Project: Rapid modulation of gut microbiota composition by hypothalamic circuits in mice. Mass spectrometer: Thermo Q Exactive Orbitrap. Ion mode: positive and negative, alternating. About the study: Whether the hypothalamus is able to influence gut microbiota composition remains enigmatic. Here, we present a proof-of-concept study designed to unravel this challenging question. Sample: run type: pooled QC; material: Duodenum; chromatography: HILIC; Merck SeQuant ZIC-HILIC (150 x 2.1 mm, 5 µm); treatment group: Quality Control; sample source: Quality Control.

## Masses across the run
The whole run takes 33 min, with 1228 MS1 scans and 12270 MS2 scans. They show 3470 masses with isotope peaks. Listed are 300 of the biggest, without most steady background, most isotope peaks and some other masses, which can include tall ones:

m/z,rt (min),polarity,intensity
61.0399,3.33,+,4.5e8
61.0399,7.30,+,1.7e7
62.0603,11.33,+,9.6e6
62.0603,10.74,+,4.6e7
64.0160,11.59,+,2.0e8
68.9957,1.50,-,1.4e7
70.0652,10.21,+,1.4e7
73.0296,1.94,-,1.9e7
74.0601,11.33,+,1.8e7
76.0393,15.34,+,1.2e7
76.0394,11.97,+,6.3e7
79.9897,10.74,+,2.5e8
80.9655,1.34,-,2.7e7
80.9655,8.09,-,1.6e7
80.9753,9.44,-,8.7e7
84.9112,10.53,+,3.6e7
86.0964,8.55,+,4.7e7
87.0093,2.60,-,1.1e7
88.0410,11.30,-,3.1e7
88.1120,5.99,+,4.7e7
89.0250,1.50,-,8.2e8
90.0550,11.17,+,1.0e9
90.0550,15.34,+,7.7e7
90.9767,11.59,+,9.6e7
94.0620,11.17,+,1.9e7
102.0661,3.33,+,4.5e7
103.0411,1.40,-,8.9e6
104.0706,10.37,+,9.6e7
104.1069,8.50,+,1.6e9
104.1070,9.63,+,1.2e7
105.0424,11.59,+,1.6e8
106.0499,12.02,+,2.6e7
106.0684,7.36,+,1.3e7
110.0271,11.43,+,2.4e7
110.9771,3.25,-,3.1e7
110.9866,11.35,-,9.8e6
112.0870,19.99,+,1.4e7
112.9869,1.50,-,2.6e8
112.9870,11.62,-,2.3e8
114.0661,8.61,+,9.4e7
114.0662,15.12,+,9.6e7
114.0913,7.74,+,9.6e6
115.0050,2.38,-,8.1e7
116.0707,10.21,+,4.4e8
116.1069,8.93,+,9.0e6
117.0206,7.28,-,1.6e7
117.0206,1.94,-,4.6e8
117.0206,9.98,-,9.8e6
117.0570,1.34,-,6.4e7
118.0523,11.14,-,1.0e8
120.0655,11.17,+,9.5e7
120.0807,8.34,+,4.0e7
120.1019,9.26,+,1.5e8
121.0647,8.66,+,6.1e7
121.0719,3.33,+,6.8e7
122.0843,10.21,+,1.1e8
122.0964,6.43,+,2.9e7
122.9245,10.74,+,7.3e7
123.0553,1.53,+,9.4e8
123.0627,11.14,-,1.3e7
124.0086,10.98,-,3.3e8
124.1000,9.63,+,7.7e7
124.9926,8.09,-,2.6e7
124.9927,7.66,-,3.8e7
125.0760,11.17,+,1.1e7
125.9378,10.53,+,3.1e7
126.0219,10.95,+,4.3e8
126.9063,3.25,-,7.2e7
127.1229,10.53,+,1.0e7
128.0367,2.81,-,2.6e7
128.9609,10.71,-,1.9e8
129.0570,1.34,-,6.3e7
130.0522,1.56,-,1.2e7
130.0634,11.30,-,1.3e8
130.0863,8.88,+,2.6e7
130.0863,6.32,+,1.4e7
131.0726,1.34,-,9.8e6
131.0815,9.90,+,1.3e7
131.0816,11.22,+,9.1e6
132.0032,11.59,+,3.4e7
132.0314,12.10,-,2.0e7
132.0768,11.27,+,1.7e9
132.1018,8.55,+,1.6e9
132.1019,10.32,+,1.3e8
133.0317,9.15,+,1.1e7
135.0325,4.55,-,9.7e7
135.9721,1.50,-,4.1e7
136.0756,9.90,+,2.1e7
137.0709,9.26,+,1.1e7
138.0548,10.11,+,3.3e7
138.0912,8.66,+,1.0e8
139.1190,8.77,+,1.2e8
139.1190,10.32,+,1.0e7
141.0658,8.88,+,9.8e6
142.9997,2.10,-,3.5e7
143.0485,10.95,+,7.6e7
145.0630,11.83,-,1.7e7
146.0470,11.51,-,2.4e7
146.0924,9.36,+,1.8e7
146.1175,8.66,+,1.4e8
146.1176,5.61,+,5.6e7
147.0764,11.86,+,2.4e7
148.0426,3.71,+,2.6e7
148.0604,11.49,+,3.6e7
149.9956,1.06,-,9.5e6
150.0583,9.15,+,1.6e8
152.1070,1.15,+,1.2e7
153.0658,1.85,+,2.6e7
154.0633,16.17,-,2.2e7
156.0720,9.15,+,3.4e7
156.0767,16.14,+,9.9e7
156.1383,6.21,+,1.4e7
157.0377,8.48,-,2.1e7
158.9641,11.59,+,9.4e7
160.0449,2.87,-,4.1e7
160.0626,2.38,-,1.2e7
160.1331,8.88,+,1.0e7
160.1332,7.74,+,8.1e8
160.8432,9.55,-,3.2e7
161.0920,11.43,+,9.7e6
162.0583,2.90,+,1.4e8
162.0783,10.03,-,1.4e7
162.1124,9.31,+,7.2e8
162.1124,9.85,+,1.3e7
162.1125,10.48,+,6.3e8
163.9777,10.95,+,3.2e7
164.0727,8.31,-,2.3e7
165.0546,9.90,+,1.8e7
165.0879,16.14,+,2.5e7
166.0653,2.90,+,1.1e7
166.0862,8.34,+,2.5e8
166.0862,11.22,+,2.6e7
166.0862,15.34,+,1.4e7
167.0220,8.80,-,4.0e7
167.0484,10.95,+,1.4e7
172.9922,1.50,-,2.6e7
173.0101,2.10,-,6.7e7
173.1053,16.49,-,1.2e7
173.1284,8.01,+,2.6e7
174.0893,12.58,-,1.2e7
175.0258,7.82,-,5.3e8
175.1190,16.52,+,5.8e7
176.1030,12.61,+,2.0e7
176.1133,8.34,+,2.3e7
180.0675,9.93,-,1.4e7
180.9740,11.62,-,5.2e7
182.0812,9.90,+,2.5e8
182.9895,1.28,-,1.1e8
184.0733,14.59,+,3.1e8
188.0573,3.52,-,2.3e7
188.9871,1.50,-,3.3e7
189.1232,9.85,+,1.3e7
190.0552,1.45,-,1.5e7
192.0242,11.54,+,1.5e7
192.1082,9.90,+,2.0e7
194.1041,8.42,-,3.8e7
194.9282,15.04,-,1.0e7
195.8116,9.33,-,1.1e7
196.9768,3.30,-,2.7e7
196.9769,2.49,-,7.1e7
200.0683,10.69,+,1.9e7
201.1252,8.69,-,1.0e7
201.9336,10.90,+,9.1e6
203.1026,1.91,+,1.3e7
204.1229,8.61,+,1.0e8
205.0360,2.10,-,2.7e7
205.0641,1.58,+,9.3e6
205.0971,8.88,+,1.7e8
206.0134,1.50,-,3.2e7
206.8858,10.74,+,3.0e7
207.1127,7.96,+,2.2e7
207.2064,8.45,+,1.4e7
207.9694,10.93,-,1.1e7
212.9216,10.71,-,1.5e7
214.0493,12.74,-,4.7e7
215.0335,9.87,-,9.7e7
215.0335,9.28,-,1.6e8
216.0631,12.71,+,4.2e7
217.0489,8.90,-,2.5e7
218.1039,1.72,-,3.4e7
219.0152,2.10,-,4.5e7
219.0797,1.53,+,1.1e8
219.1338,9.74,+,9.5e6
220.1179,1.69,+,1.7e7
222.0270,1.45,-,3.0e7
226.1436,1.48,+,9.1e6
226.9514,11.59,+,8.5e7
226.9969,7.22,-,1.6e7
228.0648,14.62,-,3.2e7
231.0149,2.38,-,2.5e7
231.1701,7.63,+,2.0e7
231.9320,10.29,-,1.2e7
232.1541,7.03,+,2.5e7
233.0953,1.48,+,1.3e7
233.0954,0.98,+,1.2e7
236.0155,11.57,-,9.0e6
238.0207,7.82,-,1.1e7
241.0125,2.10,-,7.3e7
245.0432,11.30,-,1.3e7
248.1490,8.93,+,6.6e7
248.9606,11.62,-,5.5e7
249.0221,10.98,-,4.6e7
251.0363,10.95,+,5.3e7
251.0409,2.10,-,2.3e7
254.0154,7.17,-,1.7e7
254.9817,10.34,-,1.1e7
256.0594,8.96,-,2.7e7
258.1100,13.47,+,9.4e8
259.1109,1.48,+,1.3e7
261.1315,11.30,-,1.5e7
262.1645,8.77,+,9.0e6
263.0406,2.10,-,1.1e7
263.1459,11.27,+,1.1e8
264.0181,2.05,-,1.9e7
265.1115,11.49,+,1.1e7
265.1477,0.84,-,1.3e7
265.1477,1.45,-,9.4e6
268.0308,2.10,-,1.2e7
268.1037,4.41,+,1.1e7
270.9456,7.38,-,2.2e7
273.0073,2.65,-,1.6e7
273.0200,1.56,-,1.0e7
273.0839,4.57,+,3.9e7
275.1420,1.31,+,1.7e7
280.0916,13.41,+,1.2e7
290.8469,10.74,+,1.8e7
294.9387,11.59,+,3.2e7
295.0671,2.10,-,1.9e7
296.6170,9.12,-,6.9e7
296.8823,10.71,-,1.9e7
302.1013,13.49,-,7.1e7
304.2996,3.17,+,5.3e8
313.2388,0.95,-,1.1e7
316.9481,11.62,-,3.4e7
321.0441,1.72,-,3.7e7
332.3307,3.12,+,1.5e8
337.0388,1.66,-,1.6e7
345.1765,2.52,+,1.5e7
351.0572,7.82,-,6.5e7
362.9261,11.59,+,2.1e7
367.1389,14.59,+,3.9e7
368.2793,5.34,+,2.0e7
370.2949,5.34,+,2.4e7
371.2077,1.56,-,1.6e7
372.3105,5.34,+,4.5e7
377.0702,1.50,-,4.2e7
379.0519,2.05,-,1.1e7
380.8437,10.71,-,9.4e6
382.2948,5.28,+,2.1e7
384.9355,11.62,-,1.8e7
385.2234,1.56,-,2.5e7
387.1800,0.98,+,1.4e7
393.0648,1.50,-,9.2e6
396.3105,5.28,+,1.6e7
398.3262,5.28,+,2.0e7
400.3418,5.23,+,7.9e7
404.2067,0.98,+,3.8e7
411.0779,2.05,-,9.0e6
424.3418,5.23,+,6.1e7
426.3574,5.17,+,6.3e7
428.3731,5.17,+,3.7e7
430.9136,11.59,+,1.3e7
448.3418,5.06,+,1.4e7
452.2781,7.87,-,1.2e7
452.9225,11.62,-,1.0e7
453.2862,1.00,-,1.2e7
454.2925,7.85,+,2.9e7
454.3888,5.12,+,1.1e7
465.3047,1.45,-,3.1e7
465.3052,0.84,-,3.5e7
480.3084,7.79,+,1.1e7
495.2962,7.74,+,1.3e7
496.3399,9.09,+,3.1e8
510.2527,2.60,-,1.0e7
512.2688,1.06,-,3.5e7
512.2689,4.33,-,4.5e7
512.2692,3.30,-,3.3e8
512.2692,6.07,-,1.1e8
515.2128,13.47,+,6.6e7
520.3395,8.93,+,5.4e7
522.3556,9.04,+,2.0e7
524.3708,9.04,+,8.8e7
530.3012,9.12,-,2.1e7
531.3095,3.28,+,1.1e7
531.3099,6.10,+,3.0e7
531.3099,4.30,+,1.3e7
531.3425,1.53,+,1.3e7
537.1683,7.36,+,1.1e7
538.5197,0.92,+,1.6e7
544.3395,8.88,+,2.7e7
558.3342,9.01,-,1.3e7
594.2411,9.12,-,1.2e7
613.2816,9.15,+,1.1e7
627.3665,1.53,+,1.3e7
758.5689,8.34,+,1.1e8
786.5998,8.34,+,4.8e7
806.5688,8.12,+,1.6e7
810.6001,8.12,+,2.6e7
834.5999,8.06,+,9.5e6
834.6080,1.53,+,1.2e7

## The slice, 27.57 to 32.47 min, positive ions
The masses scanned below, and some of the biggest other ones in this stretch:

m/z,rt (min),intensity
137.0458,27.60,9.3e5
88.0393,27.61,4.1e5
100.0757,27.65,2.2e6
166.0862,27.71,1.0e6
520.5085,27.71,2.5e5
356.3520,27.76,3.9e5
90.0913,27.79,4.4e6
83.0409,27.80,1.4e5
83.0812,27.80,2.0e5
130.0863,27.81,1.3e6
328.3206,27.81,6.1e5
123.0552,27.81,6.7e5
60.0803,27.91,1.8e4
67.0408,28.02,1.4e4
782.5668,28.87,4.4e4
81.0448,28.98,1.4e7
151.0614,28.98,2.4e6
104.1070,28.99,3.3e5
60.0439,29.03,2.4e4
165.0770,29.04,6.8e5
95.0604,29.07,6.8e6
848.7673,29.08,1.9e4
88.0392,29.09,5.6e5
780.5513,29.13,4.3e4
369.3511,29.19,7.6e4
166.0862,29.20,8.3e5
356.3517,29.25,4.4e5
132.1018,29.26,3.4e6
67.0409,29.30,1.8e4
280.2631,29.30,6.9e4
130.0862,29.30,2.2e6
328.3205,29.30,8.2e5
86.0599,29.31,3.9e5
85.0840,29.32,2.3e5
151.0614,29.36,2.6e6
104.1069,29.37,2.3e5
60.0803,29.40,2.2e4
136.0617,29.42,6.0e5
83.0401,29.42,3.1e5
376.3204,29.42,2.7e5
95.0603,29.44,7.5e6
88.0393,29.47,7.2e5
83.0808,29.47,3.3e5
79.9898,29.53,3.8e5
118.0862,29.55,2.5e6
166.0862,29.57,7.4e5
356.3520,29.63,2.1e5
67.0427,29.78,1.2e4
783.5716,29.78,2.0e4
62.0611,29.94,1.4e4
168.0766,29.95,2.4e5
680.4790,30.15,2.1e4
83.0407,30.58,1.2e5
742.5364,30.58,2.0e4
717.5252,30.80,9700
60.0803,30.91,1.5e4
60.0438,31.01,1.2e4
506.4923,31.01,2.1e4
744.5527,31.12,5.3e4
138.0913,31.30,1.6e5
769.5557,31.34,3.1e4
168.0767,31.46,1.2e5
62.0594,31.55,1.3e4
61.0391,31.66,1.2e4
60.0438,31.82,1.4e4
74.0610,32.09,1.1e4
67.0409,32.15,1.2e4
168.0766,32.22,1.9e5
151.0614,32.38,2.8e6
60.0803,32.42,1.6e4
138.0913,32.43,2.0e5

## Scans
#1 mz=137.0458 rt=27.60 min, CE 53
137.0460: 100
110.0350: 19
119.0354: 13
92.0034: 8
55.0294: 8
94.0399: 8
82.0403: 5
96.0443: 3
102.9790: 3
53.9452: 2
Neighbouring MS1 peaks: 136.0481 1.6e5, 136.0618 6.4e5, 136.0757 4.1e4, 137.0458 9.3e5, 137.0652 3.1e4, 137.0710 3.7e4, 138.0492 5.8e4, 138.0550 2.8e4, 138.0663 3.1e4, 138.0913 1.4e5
Neutral formula C5H4N4O ([M+H]+); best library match Hypoxanthine, SMILES O=c1[nH]cnc2[nH]cnc12.
Peak formulas, by exact mass:
137.0460: C5H5N4O+ (precursor)
119.0354: C5H3N4+ (loss of H2O)
110.0350: C4H4N3O+ (loss of HCN)
94.0399: C4H4N3+ (loss of HNCO)
82.0403: C3H4N3+ (loss of C2HNO)
55.0294: C2H3N2+ (loss of C3H2N2O)

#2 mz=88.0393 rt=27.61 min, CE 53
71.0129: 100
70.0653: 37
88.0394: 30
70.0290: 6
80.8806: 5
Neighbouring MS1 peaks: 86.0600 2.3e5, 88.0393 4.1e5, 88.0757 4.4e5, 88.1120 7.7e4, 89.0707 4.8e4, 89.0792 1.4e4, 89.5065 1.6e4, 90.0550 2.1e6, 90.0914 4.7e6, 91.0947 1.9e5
Ion formula C3H6NO2+; adduct and structure open.
Peak formulas, by exact mass:
88.0394: C3H6NO2+ (precursor)
71.0129: C3H3O2+ (loss of NH3)
70.0290: C3H4NO+ (loss of H2O)

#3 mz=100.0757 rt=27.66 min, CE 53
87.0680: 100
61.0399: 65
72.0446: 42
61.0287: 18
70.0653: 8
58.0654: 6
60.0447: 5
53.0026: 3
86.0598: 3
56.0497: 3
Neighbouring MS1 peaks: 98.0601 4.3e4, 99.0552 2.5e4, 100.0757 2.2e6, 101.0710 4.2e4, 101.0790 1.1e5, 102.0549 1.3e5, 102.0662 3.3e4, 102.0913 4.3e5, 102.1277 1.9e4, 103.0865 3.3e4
Ion formula C5H10NO+; adduct and structure open.
Peak formulas, by exact mass:
72.0446: C3H6NO+ (loss of C2H4)
70.0653: C4H8N+ (loss of CH2O)
60.0447: C2H6NO+ (loss of C3H4)
58.0654: C3H8N+ (loss of C2H2O)

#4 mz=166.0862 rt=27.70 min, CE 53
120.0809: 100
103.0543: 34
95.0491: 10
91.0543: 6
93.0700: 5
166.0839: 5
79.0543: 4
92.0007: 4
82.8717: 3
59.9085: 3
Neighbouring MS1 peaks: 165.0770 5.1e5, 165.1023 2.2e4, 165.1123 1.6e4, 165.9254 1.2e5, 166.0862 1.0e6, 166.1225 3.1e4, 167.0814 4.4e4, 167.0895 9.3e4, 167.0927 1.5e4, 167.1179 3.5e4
[M+H]+ of Phenylalanine (C9H11NO2); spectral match. NC(Cc1ccccc1)C(=O)O. Belongs to Carboxylic acids and derivatives.
Peak formulas, by exact mass:
120.0809: C8H10N+ phenylalanine immonium
103.0543: C8H7+ (loss of CH5NO2)
95.0491: C6H7O+ (loss of C3H5NO)
93.0700: C7H9+ (piece *Cc1ccccc1)
91.0543: C7H7+ benzyl/tropylium
79.0543: C6H7+ (piece *c1ccccc1)

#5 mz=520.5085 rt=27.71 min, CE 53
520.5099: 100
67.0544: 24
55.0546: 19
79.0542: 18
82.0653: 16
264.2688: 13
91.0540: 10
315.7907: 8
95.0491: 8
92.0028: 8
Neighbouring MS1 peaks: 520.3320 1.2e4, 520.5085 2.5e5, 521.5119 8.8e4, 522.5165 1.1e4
The fragments point to ceramide: Cer 18:1;O2/16:0, C34H67NO3, [M+H-H2O]+. Double-bond positions are not determined.
Peak formulas, by exact mass:
520.5099: C34H66NO2+ (precursor)
264.2688: C18H34N+
95.0491: C6H7O+
91.0540: C7H7+
82.0653: C5H8N+
79.0542: C6H7+
67.0544: C5H7+
55.0546: C4H7+

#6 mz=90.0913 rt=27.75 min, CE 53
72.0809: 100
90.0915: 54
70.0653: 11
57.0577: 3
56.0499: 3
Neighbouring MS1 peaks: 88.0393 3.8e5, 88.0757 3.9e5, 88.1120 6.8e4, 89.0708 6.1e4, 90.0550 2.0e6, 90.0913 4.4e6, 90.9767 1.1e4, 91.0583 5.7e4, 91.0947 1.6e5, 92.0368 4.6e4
Ion formula C4H12NO+; adduct and structure open. Class: Organonitrogen compounds. Possibly formed in the source.
Peak formulas, by exact mass:
90.0915: C4H12NO+ (precursor)
72.0809: C4H10N+ (loss of H2O)

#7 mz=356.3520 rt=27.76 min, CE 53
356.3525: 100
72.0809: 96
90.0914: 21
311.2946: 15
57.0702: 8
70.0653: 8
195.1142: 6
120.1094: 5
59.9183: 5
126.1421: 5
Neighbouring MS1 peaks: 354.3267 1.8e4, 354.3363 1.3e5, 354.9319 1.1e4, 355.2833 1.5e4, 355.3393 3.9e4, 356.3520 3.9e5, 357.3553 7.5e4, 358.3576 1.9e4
Ion C22H46NO2+, likely [M+H]+ of C22H45NO2; structure open. Class: Fatty Acyls.
Peak formulas, by exact mass:
356.3525: C22H46NO2+ (precursor)
311.2946: C20H39O2+ (loss of C2H7N)
90.0914: C4H12NO+
72.0809: C4H10N+
70.0653: C4H8N+
57.0702: C4H9+
Chance of each structure for C22H45NO2 [M+H]+:
2-(dimethylamino)ethyl octadecanoate, CCCCCCCCCCCCCCCCCC(=O)OCCN(C)C: 28%
1-(dimethylamino)ethyl octadecanoate, CCCCCCCCCCCCCCCCCC(=O)OC(C)N(C)C: 4%
other: 68%

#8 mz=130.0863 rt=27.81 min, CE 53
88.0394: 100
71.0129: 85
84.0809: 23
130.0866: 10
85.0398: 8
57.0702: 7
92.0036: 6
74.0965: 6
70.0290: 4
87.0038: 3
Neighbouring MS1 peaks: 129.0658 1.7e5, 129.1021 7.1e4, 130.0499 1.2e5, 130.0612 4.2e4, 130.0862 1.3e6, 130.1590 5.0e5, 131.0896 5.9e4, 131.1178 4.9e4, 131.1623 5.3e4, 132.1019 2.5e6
Ion C6H12NO2+, likely [M+H]+ of C6H11NO2; structure open.
Peak formulas, by exact mass:
130.0866: C6H12NO2+ (precursor)
88.0394: C3H6NO2+ (loss of C3H6)
84.0809: C5H10N+ (loss of CH2O2)
74.0965: C4H12N+ (loss of C2O2)
71.0129: C3H3O2+ (loss of C3H9N)
57.0702: C4H9+ (loss of C2H3NO2)
Chance of each structure for C6H11NO2 [M+H]+:
CC(C)NC(=O)C=CO (in silico): 9%
3-propoxyprop-2-enamide, CCCOC=CC(N)=O: 3%
3-hydroxy-N-propylprop-2-enamide, CCCNC(=O)C=CO: 3%
other: 85%

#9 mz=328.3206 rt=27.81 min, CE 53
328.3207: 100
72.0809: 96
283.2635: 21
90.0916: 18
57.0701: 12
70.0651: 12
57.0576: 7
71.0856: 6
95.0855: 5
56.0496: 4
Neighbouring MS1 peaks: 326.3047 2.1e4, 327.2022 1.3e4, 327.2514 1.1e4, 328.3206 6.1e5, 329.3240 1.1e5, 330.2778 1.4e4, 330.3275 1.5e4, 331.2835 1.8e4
Ion C20H42NO2+, likely [M+H]+ of C20H41NO2; structure open. Class: Fatty Acyls.
Peak formulas, by exact mass:
328.3207: C20H42NO2+ (precursor)
283.2635: C18H35O2+ (loss of C2H7N)
95.0855: C7H11+
90.0916: C4H12NO+
72.0809: C4H10N+
71.0856: C5H11+
70.0651: C4H8N+
57.0701: C4H9+
Chance of each structure for C20H41NO2 [M+H]+:
2-(dimethylamino)ethyl hexadecanoate, CCCCCCCCCCCCCCCC(=O)OCCN(C)C: 16%
1-(dimethylamino)ethyl hexadecanoate, CCCCCCCCCCCCCCCC(=O)OC(C)N(C)C: 9%
other: 75%

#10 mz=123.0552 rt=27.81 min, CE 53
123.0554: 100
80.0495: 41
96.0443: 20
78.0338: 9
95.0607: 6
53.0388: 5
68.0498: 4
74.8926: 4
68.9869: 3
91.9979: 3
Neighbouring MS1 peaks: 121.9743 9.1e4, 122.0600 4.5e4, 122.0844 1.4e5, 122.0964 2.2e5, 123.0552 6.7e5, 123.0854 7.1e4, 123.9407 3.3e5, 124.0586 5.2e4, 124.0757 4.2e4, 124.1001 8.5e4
[M+H]+ of Nicotinamide (C6H6N2O); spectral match. NC(=O)c1cccnc1. (Organoheterocyclic compounds > Pyridines and derivatives).
Peak formulas, by exact mass:
123.0554: C6H7N2O+ (precursor)
96.0443: C5H6NO+ (loss of HCN)
80.0495: C5H6N+ (loss of HNCO)
78.0338: C5H4N+ (loss of CH3NO)
68.0498: C4H6N+ (loss of C2HNO)
53.0388: C4H5+ (loss of C2H2N2O)

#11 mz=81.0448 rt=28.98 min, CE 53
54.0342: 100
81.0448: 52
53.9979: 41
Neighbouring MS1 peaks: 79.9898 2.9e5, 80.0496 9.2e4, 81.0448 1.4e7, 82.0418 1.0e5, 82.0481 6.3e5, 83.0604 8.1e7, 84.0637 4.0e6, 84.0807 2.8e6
Ion C4H5N2+, likely [M+H]+ of C4H4N2; structure open.
Peak formulas, by exact mass:
81.0448: C4H5N2+ (precursor)
54.0342: C3H4N+ (loss of HCN)

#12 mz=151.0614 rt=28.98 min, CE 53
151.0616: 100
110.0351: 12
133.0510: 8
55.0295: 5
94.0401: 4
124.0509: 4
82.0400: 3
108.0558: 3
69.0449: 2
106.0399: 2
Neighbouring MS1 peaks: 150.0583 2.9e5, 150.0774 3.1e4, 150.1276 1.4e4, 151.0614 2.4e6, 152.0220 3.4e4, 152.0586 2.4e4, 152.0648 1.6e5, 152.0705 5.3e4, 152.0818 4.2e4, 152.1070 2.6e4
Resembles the [M+H]+ spectrum of Hypoxanthine (O=c1[nH]cnc2[nH]cnc12, m/z 137.0458); the precursor differs by +CH2. Formula C6H6N4O, [M+H]+. The formula is firmer than the structure.
Peak formulas, by exact mass:
151.0616: C6H7N4O+ (precursor)
133.0510: C6H5N4+ (loss of H2O)
124.0509: C5H6N3O+ (loss of HCN)
110.0351: C4H4N3O+ (loss of C2H3N)
108.0558: C5H6N3+ (loss of HNCO)
106.0399: C5H4N3+ (loss of CH3NO)
94.0401: C4H4N3+ (loss of C2H3NO)
82.0400: C3H4N3+ (loss of C3H3NO)
69.0449: C3H5N2+ (loss of C3H2N2O)
55.0295: C2H3N2+ (loss of C4H4N2O)

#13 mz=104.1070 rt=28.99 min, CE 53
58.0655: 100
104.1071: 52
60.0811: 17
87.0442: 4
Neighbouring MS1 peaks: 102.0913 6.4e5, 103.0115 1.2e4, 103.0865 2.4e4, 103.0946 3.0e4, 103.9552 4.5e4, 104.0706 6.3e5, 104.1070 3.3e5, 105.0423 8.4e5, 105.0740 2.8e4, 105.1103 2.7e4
Ion formula C5H14NO+; adduct and structure open. Class: Organonitrogen compounds.
Peak formulas, by exact mass:
104.1071: C5H14NO+ (precursor)
60.0811: C3H10N+ (loss of C2H4O)
58.0655: C3H8N+ (loss of C2H6O)

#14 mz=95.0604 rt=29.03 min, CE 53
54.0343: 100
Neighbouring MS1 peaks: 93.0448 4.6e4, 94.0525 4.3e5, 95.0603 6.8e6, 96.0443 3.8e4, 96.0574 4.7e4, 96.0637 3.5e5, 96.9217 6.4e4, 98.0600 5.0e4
Ion formula C5H7N2+; adduct and structure open.
Peak formulas, by exact mass:
54.0343: C3H4N+ (loss of C2H3N)

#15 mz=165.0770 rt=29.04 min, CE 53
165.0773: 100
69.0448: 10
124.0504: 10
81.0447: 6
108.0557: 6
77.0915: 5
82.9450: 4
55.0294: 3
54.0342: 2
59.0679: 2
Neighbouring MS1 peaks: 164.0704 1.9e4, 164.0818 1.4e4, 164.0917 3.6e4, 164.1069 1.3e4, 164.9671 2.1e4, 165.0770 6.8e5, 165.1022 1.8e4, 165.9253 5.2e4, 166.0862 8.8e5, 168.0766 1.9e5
Ion formula C7H9N4O+; adduct and structure open.
Peak formulas, by exact mass:
165.0773: C7H9N4O+ (precursor)
124.0504: C5H6N3O+ (loss of C2H3N)
108.0557: C5H6N3+ (loss of C2H3NO)
81.0447: C4H5N2+ (loss of C3H4N2O)
69.0448: C3H5N2+ (loss of C4H4N2O)
55.0294: C2H3N2+
54.0342: C3H4N+

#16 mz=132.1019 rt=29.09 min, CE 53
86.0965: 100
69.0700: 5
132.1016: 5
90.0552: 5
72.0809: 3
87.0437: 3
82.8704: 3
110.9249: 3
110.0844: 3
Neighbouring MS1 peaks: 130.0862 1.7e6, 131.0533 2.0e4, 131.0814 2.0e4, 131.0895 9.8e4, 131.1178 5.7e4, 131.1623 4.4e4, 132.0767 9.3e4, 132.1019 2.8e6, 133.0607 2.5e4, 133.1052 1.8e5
Ion C6H14NO2+, likely [M+H]+ of C6H13NO2; structure open.
Peak formulas, by exact mass:
132.1016: C6H14NO2+ (precursor)
90.0552: C3H8NO2+ (loss of C3H6)
86.0965: C5H12N+ (loss of CH2O2)
69.0700: C5H9+ (loss of CH5NO2)
Chance of each structure for C6H13NO2 [M+H]+:
2-(propylamino)propanoic acid, CCCNC(C)C(=O)O: 10%
Leucine, CC(C)CC(N)C(=O)O: 9%
other: 81%

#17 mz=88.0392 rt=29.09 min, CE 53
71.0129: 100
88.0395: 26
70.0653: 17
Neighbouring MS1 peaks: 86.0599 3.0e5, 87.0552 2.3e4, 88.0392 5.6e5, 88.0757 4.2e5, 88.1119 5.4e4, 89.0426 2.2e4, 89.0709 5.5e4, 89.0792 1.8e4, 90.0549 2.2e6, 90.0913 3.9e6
Ion formula C3H6NO2+; adduct and structure open.
Peak formulas, by exact mass:
88.0395: C3H6NO2+ (precursor)
71.0129: C3H3O2+ (loss of NH3)

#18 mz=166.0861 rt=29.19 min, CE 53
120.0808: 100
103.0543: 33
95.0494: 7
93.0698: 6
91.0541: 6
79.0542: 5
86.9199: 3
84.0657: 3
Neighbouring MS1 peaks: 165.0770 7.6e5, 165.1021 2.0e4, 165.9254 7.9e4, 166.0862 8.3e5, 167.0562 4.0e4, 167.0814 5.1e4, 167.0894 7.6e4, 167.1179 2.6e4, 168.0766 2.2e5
C9H11NO2, seen as [M+H]+. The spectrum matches Phenylalanine, NC(Cc1ccccc1)C(=O)O (MSI level 2). Belongs to Organic acids and derivatives / Carboxylic acids and derivatives.
Peak formulas, by exact mass:
120.0808: C8H10N+ phenylalanine immonium
103.0543: C8H7+ (loss of CH5NO2)
95.0494: C6H7O+ (loss of C3H5NO)
93.0698: C7H9+ (piece *Cc1ccccc1)
91.0541: C7H7+ benzyl/tropylium
79.0542: C6H7+ (piece *c1ccccc1)

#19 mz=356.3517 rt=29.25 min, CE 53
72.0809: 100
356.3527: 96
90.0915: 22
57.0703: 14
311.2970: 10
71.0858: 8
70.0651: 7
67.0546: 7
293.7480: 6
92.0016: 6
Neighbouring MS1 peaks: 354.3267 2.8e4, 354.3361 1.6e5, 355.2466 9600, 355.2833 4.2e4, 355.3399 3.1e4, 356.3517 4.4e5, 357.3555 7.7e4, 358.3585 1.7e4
Ion C22H46NO2+, likely [M+H]+ of C22H45NO2; structure open.
Peak formulas, by exact mass:
356.3527: C22H46NO2+ (precursor)
90.0915: C4H12NO+
72.0809: C4H10N+
71.0858: C5H11+
70.0651: C4H8N+
67.0546: C5H7+
57.0703: C4H9+
Chance of each structure for C22H45NO2 [M+H]+:
2-(dimethylamino)ethyl octadecanoate, CCCCCCCCCCCCCCCCCC(=O)OCCN(C)C: 28%
1-(dimethylamino)ethyl octadecanoate, CCCCCCCCCCCCCCCCCC(=O)OC(C)N(C)C: 4%
other: 68%

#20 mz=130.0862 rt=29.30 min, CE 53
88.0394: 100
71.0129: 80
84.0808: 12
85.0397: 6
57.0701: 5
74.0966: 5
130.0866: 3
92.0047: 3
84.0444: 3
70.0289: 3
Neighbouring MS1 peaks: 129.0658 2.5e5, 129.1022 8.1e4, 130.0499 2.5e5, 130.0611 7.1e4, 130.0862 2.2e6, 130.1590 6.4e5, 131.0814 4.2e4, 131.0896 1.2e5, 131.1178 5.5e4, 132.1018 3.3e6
Ion C6H12NO2+, likely [M+H]+ of C6H11NO2; structure open.
Peak formulas, by exact mass:
130.0866: C6H12NO2+ (precursor)
88.0394: C3H6NO2+ (loss of C3H6)
84.0808: C5H10N+ (loss of CH2O2)
74.0966: C4H12N+ (loss of C2O2)
71.0129: C3H3O2+ (loss of C3H9N)
57.0701: C4H9+ (loss of C2H3NO2)
Chance of each structure for C6H11NO2 [M+H]+:
CC(C)NC(=O)C=CO (in silico): 9%
3-propoxyprop-2-enamide, CCCOC=CC(N)=O: 3%
3-hydroxy-N-propylprop-2-enamide, CCCNC(=O)C=CO: 3%
other: 85%

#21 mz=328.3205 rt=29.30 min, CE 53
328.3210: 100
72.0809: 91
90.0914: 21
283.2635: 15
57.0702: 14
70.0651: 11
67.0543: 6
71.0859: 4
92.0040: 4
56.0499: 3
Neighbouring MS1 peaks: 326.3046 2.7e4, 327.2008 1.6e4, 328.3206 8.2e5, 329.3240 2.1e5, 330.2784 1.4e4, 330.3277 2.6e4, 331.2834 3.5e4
Ion C20H42NO2+, likely [M+H]+ of C20H41NO2; structure open.
Peak formulas, by exact mass:
328.3210: C20H42NO2+ (precursor)
283.2635: C18H35O2+ (loss of C2H7N)
90.0914: C4H12NO+
72.0809: C4H10N+
71.0859: C5H11+
70.0651: C4H8N+
67.0543: C5H7+
57.0702: C4H9+
Chance of each structure for C20H41NO2 [M+H]+:
2-(dimethylamino)ethyl hexadecanoate, CCCCCCCCCCCCCCCC(=O)OCCN(C)C: 16%
1-(dimethylamino)ethyl hexadecanoate, CCCCCCCCCCCCCCCC(=O)OC(C)N(C)C: 9%
other: 75%

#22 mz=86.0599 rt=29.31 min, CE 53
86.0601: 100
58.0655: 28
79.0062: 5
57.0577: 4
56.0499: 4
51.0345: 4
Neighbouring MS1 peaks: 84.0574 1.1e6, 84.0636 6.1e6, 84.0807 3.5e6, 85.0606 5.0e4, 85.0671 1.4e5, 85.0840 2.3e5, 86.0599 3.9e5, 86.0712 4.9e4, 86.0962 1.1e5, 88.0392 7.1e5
Ion formula C4H8NO+; adduct and structure open.
Peak formulas, by exact mass:
86.0601: C4H8NO+ (precursor)
58.0655: C3H8N+ (loss of CO)
56.0499: C3H6N+ (loss of CH2O)

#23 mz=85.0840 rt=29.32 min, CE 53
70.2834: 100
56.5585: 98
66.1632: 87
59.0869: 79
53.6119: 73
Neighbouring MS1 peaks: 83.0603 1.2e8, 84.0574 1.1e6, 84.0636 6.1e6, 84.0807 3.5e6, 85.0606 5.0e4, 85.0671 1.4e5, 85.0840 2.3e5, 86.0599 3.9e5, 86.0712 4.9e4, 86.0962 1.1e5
Best ion formula, uncertain: C5H10N+. What was isolated is the M+1 isotope of that ion.

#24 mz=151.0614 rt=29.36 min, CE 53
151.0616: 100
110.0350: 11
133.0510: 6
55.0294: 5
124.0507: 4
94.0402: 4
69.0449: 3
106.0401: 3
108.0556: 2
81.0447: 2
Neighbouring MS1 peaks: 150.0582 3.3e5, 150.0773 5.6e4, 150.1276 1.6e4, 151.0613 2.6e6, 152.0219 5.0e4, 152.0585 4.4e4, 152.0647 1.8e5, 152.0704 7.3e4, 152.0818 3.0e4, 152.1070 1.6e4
Ion formula C6H7N4O+; adduct and structure open. Class: Imidazopyrimidines.
Peak formulas, by exact mass:
151.0616: C6H7N4O+ (precursor)
133.0510: C6H5N4+ (loss of H2O)
124.0507: C5H6N3O+ (loss of HCN)
110.0350: C4H4N3O+ (loss of C2H3N)
108.0556: C5H6N3+ (loss of HNCO)
106.0401: C5H4N3+ (loss of CH3NO)
94.0402: C4H4N3+ (loss of C2H3NO)
81.0447: C4H5N2+ (loss of C2H2N2O)
69.0449: C3H5N2+ (loss of C3H2N2O)
55.0294: C2H3N2+ (loss of C4H4N2O)

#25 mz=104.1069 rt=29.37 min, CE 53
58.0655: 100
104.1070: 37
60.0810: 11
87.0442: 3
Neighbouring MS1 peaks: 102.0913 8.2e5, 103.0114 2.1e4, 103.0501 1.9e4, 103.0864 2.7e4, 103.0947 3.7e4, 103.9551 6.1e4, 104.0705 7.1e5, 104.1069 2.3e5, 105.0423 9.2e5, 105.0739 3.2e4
Ion formula C5H14NO+; adduct and structure open. Class: Organonitrogen compounds.
Peak formulas, by exact mass:
104.1070: C5H14NO+ (precursor)
60.0810: C3H10N+ (loss of C2H4O)
58.0655: C3H8N+ (loss of C2H6O)

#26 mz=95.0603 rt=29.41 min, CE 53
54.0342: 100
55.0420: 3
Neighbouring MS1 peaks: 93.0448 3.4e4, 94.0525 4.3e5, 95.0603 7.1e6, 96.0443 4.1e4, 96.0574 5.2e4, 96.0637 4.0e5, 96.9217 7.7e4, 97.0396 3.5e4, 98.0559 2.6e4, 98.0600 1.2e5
Ion formula C5H7N2+; adduct and structure open.
Peak formulas, by exact mass:
54.0342: C3H4N+ (loss of C2H3N)

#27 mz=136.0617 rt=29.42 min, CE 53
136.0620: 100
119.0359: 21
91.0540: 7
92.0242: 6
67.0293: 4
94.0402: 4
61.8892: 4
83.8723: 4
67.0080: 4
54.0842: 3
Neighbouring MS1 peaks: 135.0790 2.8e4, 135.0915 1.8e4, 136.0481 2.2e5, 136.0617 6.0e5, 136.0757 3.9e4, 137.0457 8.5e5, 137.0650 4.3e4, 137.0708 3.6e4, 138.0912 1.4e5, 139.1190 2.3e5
Ion formula C5H6N5+; adduct and structure open.
Peak formulas, by exact mass:
136.0620: C5H6N5+ (precursor)
119.0359: C5H3N4+ (loss of NH3)
94.0402: C4H4N3+ (loss of CH2N2)
92.0242: C4H2N3+ (loss of CH4N2)
67.0293: C3H3N2+ (loss of C2H3N3)

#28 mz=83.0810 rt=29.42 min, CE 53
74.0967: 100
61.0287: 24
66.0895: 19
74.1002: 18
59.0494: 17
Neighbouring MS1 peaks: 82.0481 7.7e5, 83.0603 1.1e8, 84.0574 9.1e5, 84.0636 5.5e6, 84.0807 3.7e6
Formula: undetermined. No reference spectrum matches. The spectrum may be mixed.

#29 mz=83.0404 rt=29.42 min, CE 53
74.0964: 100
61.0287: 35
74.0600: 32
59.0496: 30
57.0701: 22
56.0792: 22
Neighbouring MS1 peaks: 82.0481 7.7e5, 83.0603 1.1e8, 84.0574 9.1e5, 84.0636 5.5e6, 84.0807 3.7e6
Formula: undetermined. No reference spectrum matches. The spectrum may be mixed.

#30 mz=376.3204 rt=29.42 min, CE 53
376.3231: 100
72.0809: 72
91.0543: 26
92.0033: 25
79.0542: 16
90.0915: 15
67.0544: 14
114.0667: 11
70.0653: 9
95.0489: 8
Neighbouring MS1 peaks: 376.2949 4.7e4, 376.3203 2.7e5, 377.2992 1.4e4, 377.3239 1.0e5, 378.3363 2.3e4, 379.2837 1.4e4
Ion C24H42NO2+, likely [M+H]+ of C24H41NO2; structure open. Class: Fatty Acyls.
Peak formulas, by exact mass:
376.3231: C24H42NO2+ (precursor)
95.0489: C6H7O+
91.0543: C7H7+
90.0915: C4H12NO+
79.0542: C6H7+
72.0809: C4H10N+
70.0653: C4H8N+
67.0544: C5H7+
Chance of each structure for C24H41NO2 [M+H]+:
CCCCCC=CCC=CCC=CCC=CCCCC(=O)OCCN(C)C: 46%
CCCCCCC#CC1CCCC1CC=CCCCC(=O)OCCN(C)C: 9%
N-(4-hydroxybutyl)icosa-5,8,11,14-tetraenamide, CCCCCC=CCC=CCC=CCC=CCCCC(=O)NCCCCO: 8%
other: 37%

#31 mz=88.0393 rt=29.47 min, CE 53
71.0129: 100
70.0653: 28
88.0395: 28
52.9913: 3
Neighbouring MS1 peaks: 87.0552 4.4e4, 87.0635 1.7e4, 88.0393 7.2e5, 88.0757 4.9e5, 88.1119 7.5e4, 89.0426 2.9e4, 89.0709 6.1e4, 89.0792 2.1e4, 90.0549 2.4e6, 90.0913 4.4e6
Ion formula C3H6NO2+; adduct and structure open.
Peak formulas, by exact mass:
88.0395: C3H6NO2+ (precursor)
71.0129: C3H3O2+ (loss of NH3)

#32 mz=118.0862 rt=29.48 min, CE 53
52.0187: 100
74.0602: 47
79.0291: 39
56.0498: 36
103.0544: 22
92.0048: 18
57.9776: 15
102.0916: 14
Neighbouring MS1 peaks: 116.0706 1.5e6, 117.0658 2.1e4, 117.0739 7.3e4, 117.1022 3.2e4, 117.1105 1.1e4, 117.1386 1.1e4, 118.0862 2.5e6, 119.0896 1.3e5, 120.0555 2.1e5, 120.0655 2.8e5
Ion formula C5H12NO2+; adduct and structure open.
Peak formulas, by exact mass:
74.0602: C3H8NO+ (loss of C2H4O)
56.0498: C3H6N+ (loss of C2H6O2)
52.0187: C3H2N+

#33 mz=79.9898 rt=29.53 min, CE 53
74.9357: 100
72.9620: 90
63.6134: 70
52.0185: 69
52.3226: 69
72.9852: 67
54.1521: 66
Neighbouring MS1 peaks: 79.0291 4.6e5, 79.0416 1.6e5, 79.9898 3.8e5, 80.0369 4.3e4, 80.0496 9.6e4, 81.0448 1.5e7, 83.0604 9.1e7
Reads as inorganic or metal-containing ion.

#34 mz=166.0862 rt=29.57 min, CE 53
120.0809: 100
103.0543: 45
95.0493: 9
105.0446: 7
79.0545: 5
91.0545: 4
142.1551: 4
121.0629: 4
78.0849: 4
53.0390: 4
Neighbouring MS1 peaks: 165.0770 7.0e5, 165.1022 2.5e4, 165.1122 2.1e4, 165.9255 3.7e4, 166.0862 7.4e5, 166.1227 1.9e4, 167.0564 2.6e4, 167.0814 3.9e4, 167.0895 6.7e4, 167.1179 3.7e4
[M+H]+ of Phenylalanine (C9H11NO2); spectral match. c1ccccc1CC(N)C(=O)O.
Peak formulas, by exact mass:
120.0809: C8H10N+ phenylalanine immonium
103.0543: C8H7+ (loss of CH5NO2)
95.0493: C6H7O+ (loss of C3H5NO)
91.0545: C7H7+ benzyl/tropylium
79.0545: C6H7+ (piece *c1ccccc1)
53.0390: C4H5+

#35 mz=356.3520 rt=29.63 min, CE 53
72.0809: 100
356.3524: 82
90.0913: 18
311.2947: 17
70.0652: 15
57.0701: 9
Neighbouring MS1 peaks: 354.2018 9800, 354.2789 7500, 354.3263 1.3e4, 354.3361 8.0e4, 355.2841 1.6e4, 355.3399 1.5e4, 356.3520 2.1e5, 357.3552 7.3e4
Ion C22H46NO2+, likely [M+H]+ of C22H45NO2; structure open. Class: Fatty Acyls.
Peak formulas, by exact mass:
356.3524: C22H46NO2+ (precursor)
311.2947: C20H39O2+ (loss of C2H7N)
90.0913: C4H12NO+
72.0809: C4H10N+
70.0652: C4H8N+
57.0701: C4H9+
Chance of each structure for C22H45NO2 [M+H]+:
2-(dimethylamino)ethyl octadecanoate, CCCCCCCCCCCCCCCCCC(=O)OCCN(C)C: 28%
1-(dimethylamino)ethyl octadecanoate, CCCCCCCCCCCCCCCCCC(=O)OC(C)N(C)C: 4%
other: 68%

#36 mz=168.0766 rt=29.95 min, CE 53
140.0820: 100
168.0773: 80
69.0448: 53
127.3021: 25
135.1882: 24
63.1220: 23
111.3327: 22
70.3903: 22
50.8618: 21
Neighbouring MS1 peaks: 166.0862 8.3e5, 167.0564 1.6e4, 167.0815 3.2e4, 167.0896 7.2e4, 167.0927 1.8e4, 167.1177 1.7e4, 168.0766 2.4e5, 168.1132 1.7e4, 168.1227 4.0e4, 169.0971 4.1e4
Ion formula C7H10N3O2+; adduct and structure open.
Peak formulas, by exact mass:
168.0773: C7H10N3O2+ (precursor)
140.0820: C6H10N3O+ (loss of CO)
69.0448: C3H5N2+ (loss of C4H5NO2)

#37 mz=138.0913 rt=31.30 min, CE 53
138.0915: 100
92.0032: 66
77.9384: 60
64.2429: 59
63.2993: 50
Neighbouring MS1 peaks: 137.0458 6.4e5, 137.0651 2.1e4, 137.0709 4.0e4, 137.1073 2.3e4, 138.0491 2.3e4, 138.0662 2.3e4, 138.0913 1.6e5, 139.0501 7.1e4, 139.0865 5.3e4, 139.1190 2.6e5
Ion formula C8H12NO+; adduct and structure open. A better scan would help confirm this. Much of the strong signal is not assigned to this ion.

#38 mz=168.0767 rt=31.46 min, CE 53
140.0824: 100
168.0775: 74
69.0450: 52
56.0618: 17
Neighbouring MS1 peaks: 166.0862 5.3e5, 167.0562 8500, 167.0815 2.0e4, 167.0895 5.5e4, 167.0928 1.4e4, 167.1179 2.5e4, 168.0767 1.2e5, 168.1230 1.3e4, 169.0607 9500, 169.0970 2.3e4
Ion C7H10N3O2+, likely [M+H]+ of C7H9N3O2; structure open.
Peak formulas, by exact mass:
168.0775: C7H10N3O2+ (precursor)
140.0824: C6H10N3O+ (loss of CO)
69.0450: C3H5N2+ (loss of C4H5NO2)
Chance of each structure for C7H9N3O2 [M+H]+:
Cc1c(O)nc2n(c1=O)CCN2: 6%
1-(4,5-dihydroimidazol-1-yl)pyrrolidine-2,5-dione, O=C1CCC(=O)N1N1C=NCC1: 4%
6-amino-3-methyl-1,5-dihydropyrrolo[2,3-b][1,4]oxazin-2-one, CC1Oc2[nH]c(N)cc2NC1=O: 3%
other: 87%

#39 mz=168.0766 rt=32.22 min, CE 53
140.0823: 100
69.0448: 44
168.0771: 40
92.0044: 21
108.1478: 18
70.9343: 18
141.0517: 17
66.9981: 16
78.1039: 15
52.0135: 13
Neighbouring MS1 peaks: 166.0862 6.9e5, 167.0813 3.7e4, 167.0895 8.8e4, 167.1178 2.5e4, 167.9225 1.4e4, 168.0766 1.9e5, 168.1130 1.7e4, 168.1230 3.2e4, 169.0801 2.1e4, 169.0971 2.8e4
Ion formula C7H10N3O2+; adduct and structure open. A better scan would help confirm this.
Peak formulas, by exact mass:
168.0771: C7H10N3O2+ (precursor)
140.0823: C6H10N3O+ (loss of CO)
69.0448: C3H5N2+ (loss of C4H5NO2)

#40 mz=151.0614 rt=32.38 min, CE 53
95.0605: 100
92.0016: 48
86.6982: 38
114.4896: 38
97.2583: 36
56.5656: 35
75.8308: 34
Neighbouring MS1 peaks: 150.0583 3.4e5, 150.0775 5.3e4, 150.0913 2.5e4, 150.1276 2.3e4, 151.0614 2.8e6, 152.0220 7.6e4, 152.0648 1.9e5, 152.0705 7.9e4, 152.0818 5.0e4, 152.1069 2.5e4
Ion formula C6H7N4O+; adduct and structure open. Much of the strong signal is not assigned to this ion.

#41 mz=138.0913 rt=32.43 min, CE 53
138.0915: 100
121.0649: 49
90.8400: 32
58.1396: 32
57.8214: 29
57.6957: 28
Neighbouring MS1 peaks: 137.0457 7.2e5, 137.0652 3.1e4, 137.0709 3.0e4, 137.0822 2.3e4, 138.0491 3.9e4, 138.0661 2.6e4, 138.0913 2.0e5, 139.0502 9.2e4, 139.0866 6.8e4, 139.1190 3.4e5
Ion formula C8H12NO+; adduct and structure open. A better scan would help confirm this.

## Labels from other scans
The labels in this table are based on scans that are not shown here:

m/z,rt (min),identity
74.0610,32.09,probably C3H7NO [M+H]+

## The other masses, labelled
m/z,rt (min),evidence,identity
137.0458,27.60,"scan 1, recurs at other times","putatively Hypoxanthine, C5H4N4O [M+H]+ (perhaps background, or a peak's tail)"
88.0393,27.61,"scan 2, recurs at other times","C3H6NO2+ (perhaps background, or a peak's tail)"
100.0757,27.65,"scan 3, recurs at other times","C5H10NO+ (perhaps background, or a peak's tail)"
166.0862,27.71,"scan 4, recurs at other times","putatively Phenylalanine, C9H11NO2 [M+H]+ (perhaps background, or a peak's tail)"
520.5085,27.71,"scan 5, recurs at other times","Cer 18:1;O2/16:0, C34H67NO3 [M+H-H2O]+ (perhaps background, or a peak's tail)"
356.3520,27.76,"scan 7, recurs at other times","probably C22H45NO2 [M+H]+ (perhaps background, or a peak's tail)"
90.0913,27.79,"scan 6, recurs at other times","C4H12NO+ (perhaps background, or a peak's tail)"
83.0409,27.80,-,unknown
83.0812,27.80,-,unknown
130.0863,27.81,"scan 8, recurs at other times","probably C6H11NO2 [M+H]+ (perhaps background, or a peak's tail)"
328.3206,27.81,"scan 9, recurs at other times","probably C20H41NO2 [M+H]+ (perhaps background, or a peak's tail)"
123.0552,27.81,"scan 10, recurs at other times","putatively Nicotinamide, C6H6N2O [M+H]+ (perhaps background, or a peak's tail)"
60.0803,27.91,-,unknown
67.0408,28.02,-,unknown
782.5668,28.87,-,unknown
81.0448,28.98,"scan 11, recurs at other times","probably C4H4N2 [M+H]+ (perhaps background, or a peak's tail)"
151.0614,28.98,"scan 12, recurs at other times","probably C6H6N4O [M+H]+ (perhaps background, or a peak's tail)"
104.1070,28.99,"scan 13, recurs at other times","C5H14NO+ (perhaps background, or a peak's tail)"
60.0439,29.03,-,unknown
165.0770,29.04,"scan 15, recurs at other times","C7H9N4O+ (perhaps background, or a peak's tail)"
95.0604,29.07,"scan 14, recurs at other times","C5H7N2+ (perhaps background, or a peak's tail)"
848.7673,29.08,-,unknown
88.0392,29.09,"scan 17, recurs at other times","C3H6NO2+ (perhaps background, or a peak's tail)"
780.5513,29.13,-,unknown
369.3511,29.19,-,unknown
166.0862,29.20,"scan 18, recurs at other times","putatively Phenylalanine, C9H11NO2 [M+H]+ (perhaps background, or a peak's tail)"
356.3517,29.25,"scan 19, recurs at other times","probably C22H45NO2 [M+H]+ (perhaps background, or a peak's tail)"
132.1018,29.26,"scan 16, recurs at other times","probably C6H13NO2 [M+H]+ (perhaps background, or a peak's tail)"
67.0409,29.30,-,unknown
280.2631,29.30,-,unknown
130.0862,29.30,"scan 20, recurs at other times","probably C6H11NO2 [M+H]+ (perhaps background, or a peak's tail)"
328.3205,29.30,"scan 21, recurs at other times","probably C20H41NO2 [M+H]+ (perhaps background, or a peak's tail)"
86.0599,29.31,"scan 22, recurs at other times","C4H8NO+ (perhaps background, or a peak's tail)"
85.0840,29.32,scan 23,perhaps an isotope peak of C5H10N+
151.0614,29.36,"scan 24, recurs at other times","C6H7N4O+ (perhaps background, or a peak's tail)"
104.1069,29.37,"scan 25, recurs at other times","C5H14NO+ (perhaps background, or a peak's tail)"
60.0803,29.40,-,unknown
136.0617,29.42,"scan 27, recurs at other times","C5H6N5+ (perhaps background, or a peak's tail)"
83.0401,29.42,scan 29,unknown
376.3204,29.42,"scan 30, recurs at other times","probably C24H41NO2 [M+H]+ (perhaps background, or a peak's tail)"
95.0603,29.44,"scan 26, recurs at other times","C5H7N2+ (perhaps background, or a peak's tail)"
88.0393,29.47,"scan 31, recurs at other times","C3H6NO2+ (perhaps background, or a peak's tail)"
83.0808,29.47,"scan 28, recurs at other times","unknown (perhaps background, or a peak's tail)"
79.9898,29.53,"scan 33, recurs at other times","probably an inorganic or metal-containing ion (perhaps background, or a peak's tail)"
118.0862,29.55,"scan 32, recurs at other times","C5H12NO2+ (perhaps background, or a peak's tail)"
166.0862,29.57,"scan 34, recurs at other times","putatively Phenylalanine, C9H11NO2 [M+H]+ (perhaps background, or a peak's tail)"
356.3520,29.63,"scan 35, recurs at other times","probably C22H45NO2 [M+H]+ (perhaps background, or a peak's tail)"
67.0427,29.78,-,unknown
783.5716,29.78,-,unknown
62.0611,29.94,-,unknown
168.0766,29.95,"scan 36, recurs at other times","C7H10N3O2+ (perhaps background, or a peak's tail)"
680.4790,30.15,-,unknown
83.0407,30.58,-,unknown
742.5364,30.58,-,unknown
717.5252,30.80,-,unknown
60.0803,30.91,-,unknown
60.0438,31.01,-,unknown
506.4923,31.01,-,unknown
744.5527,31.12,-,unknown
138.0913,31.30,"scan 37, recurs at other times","probably C8H12NO+ (the spectrum may be mixed) (perhaps background, or a peak's tail)"
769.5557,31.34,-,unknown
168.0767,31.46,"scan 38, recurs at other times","probably C7H9N3O2 [M+H]+ (perhaps background, or a peak's tail)"
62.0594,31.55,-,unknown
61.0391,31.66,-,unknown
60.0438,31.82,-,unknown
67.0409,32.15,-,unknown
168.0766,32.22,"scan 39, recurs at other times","probably C7H10N3O2+ (perhaps background, or a peak's tail)"
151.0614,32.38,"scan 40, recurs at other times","probably C6H7N4O+ (the spectrum may be mixed) (perhaps background, or a peak's tail)"
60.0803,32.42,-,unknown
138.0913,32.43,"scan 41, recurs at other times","probably C8H12NO+ (perhaps background, or a peak's tail)"